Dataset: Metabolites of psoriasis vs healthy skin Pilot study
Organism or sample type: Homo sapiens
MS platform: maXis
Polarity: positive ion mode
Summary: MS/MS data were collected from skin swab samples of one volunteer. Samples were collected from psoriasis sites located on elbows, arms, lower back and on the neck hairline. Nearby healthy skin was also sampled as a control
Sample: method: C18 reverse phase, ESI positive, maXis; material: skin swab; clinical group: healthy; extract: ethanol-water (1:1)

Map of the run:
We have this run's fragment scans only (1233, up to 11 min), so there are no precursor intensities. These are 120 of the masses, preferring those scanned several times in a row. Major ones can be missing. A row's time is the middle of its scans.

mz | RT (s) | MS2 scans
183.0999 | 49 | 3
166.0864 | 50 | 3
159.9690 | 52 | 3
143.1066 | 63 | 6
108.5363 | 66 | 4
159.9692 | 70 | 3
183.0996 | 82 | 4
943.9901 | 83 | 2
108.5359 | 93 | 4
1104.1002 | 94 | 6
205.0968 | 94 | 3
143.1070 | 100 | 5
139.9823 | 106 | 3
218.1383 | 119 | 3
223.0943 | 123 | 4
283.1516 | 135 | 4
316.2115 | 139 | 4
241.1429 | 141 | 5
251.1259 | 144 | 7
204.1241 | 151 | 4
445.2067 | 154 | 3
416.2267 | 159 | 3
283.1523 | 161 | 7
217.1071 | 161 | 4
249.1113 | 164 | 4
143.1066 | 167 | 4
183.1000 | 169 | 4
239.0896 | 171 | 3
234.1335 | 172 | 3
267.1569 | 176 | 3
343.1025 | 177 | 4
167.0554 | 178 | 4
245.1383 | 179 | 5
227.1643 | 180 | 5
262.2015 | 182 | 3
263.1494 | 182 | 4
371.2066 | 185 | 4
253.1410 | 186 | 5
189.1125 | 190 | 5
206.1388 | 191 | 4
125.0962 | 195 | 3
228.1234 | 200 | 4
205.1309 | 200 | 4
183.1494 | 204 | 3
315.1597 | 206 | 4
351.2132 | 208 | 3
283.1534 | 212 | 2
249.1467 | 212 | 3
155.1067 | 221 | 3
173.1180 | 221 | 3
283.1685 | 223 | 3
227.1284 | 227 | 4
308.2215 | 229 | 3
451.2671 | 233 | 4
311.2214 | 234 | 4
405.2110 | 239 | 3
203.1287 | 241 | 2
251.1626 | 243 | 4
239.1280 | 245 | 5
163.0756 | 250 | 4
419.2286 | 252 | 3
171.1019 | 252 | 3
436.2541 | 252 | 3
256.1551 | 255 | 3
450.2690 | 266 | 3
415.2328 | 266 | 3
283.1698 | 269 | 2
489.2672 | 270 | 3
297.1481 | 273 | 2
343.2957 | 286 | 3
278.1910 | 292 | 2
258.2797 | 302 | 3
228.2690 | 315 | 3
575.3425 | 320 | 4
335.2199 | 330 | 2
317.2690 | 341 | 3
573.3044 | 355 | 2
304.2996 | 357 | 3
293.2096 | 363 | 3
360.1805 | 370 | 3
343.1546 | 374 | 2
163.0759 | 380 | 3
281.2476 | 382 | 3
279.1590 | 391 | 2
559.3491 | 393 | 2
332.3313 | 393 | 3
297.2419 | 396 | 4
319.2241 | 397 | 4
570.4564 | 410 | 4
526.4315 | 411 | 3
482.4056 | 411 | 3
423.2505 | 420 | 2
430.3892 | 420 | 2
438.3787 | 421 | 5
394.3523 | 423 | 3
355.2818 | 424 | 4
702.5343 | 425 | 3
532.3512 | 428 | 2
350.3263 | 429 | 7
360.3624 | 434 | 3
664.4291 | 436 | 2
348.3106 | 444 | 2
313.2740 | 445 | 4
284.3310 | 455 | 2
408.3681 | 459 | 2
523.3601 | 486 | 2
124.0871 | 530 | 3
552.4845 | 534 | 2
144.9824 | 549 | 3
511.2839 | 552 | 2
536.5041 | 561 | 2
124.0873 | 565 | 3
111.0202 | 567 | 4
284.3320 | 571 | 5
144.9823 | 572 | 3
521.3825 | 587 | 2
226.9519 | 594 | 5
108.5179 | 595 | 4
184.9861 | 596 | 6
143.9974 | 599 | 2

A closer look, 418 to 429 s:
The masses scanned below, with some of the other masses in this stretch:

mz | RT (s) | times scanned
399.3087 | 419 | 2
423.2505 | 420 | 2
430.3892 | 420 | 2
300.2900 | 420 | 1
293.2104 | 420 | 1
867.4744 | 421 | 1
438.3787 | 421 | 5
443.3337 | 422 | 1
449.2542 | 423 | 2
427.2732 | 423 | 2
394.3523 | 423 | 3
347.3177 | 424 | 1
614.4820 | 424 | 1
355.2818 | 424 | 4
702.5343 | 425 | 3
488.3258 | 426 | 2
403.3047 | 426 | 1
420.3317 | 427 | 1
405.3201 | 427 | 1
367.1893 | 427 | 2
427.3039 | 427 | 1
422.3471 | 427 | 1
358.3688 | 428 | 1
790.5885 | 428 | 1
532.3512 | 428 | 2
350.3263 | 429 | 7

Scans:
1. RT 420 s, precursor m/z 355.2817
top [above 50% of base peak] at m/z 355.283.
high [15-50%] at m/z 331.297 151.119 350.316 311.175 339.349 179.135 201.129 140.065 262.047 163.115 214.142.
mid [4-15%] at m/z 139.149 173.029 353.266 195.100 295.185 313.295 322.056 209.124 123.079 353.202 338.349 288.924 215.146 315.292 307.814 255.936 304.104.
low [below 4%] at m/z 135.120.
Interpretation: Tentative composition C19H40NaO4+. This ion alone may not settle the call. Some main peaks are unassigned, so the spectrum may be mixed.

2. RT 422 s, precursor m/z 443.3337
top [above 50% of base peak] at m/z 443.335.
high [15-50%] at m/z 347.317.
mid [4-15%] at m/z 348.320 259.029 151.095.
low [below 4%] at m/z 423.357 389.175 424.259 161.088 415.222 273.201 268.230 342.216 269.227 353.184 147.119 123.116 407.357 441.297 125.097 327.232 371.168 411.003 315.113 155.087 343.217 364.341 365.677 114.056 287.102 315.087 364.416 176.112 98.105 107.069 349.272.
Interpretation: Tentative composition C23H48NaO6+. This ion alone may not settle the call.

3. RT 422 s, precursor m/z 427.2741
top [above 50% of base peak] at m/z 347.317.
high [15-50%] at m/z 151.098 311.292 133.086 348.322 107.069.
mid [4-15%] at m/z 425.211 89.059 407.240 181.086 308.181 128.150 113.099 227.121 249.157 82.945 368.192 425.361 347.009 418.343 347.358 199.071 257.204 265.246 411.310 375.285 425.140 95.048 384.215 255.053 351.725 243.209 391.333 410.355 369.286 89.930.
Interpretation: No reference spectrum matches. No formula scored well. Mass differences fit SO3 to 347.317. By mass alone: 133.086 C6H13O3+. Often a marker: 133.086 (polyethylene glycol unit); isomers are possible.

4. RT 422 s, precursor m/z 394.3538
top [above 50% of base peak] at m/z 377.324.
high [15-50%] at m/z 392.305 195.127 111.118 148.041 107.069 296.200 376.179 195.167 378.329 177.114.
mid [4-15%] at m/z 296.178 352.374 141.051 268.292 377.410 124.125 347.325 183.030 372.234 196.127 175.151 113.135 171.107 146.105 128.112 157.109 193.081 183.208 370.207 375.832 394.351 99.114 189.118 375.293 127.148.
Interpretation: Tentative composition C21H48NO5+. This scan alone may not settle the call. Some main peaks are unassigned, so the spectrum may be mixed.

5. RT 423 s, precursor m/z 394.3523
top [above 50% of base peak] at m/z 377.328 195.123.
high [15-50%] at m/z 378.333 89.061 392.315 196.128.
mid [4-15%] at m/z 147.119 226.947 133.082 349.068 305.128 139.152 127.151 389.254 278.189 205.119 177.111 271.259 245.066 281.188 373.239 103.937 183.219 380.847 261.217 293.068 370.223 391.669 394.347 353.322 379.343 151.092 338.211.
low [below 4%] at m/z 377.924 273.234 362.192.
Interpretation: Tentative composition C21H48NO5+.

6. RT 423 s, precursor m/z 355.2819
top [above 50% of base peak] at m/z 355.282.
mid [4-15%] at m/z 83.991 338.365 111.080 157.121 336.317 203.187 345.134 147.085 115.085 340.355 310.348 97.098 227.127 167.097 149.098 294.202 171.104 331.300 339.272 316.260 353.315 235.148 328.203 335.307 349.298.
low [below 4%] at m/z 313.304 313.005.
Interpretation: Tentative composition C19H40NaO4+. This ion alone may not settle the call.

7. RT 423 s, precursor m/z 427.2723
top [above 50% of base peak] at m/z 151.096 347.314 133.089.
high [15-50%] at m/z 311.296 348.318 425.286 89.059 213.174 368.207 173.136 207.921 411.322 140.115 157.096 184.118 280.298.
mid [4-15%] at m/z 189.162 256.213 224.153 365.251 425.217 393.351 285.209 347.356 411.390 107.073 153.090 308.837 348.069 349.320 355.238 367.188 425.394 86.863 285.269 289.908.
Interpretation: Tentative composition C20H43O7S+. Some main peaks are unassigned, so the spectrum may be mixed.

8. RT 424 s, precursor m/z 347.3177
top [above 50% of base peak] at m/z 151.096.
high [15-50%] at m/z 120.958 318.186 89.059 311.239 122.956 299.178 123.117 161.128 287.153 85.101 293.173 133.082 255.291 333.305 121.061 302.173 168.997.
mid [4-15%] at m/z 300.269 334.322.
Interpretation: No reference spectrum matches. No formula scored well. By mass alone: 123.117 C9H15+, 89.059 C4H9O2+, 85.101 C6H13+. Often a marker: 89.059 (polyethylene glycol unit); isomers are possible.

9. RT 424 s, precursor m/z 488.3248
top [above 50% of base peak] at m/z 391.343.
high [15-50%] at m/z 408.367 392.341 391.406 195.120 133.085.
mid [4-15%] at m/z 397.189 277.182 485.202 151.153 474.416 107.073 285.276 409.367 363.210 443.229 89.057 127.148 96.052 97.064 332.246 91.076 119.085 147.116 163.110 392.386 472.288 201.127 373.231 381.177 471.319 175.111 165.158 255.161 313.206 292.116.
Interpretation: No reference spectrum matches. No formula scored well. Mass differences fit SO3 to 408.367. By mass alone: 147.116 C11H15+, 127.148 C9H19+, 119.085 C9H11+.

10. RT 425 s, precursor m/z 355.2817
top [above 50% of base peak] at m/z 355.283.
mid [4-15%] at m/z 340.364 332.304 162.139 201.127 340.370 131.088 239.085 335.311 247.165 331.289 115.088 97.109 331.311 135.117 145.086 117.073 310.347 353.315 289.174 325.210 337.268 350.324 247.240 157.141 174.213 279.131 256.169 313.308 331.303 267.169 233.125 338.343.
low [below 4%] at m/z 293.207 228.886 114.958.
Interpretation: Tentative composition C19H40NaO4+. This ion alone may not settle the call.

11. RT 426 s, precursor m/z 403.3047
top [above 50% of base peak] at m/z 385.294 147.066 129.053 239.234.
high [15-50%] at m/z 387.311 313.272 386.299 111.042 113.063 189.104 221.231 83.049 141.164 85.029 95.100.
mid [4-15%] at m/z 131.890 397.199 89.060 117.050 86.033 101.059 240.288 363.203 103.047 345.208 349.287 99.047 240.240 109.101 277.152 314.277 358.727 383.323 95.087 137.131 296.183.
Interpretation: Tentative composition C22H43O6+. This scan alone may not settle the call.

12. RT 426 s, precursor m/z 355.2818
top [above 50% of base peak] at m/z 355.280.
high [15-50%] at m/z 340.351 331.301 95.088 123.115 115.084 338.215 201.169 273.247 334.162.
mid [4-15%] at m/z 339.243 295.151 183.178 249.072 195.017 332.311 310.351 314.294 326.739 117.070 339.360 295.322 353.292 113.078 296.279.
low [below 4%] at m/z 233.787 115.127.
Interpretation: Tentative composition C19H40NaO4+. This ion alone may not settle the call. Some main peaks are unassigned, so the spectrum may be mixed.

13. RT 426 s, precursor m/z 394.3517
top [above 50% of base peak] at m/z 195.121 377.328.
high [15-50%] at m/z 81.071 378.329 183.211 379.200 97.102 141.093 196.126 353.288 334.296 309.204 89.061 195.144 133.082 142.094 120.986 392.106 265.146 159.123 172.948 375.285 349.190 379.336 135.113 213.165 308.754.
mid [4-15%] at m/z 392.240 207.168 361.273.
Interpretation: Tentative composition C21H48NO5+. This scan alone may not settle the call. Some main peaks are unassigned, so the spectrum may be mixed.

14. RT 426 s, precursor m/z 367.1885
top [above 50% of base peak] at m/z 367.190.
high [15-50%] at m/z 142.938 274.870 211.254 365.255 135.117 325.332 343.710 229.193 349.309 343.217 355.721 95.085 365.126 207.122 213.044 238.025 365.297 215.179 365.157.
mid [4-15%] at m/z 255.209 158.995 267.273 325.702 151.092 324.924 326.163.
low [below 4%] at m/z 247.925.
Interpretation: Tentative composition C21H28NaO4+. Some main peaks are unassigned, so the spectrum may be mixed.

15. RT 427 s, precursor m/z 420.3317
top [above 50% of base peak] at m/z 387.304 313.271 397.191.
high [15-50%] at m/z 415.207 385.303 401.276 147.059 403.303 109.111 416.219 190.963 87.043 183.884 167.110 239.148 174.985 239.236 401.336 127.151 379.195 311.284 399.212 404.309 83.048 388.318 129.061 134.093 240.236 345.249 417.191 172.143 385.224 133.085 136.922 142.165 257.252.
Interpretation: Tentative composition C22H46NO6+. Some main peaks are unassigned, so the spectrum may be mixed.

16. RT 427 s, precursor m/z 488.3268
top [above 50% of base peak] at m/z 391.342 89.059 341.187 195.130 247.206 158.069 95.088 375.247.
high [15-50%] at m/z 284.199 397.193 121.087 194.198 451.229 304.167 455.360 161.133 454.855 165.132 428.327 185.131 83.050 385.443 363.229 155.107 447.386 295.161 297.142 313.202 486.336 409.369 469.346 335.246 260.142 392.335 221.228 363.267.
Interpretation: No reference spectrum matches. No formula scored well. By mass alone: 155.107 C9H15O2+, 89.059 C4H9O2+. Often a marker: 89.059 (polyethylene glycol unit); isomers are possible.

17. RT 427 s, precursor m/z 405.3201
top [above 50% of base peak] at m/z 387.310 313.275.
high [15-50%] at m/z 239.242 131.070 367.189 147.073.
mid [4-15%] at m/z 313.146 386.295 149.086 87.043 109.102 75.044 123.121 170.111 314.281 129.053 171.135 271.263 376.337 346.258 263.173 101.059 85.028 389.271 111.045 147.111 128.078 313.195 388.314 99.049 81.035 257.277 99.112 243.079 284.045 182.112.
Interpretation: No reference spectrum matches. Ranked ion formulas (unconfirmed): C22H45O6+, score 0.56. The first would be C22H44O6 as [M+H]+. Assuming C22H45O6+: fragment formulas: 387.310 C22H43O5+, 313.275 C19H37O3+, 271.263 C17H35O2+, 131.070 C6H11O3+, 111.045 C6H7O2+, 109.102 C8H13+, 101.059 C5H9O2+, 85.028 C4H5O2+, 75.044 C3H7O2+. Mass differences fit H2O to 387.310.

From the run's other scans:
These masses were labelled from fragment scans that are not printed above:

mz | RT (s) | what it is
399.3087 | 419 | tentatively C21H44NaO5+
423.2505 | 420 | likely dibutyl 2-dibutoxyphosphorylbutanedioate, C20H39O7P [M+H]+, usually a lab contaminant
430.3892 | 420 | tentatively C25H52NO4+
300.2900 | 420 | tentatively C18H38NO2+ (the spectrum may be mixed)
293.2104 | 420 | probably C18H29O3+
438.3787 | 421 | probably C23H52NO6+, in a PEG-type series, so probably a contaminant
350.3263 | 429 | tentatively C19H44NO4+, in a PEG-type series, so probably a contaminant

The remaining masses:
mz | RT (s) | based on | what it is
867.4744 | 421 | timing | probably [2M+Na]+ of the molecule that gives 423.2505 (likely dibutyl 2-dibutoxyphosphorylbutanedioate), usually a lab contaminant
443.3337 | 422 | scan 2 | tentatively C23H48NaO6+
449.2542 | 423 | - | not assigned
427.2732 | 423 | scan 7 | tentatively C20H43O7S+ (the spectrum may be mixed)
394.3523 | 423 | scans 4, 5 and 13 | tentatively C21H48NO5+ (the spectrum may be mixed), in a PEG-type series, so probably a contaminant
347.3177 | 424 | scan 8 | not assigned
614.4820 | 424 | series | probably an ethoxylated polymer, in a series 44.026 Da apart in neutral mass
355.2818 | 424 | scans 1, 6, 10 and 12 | tentatively C19H40NaO4+ (the spectrum may be mixed)
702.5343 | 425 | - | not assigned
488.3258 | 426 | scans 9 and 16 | not assigned
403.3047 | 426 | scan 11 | tentatively C22H43O6+
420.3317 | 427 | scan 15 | tentatively C22H46NO6+ (the spectrum may be mixed)
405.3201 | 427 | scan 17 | not assigned
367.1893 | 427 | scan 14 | tentatively C21H28NaO4+ (the spectrum may be mixed)
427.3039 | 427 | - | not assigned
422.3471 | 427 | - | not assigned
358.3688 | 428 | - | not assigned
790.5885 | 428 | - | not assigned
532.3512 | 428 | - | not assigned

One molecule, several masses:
- At 420 s, 2 masses probably come from one molecule, likely dibutyl 2-dibutoxyphosphorylbutanedioate (C20H39O7P), usually a lab contaminant: 423.2505 [M+H]+ and 867.4744 [2M+Na]+.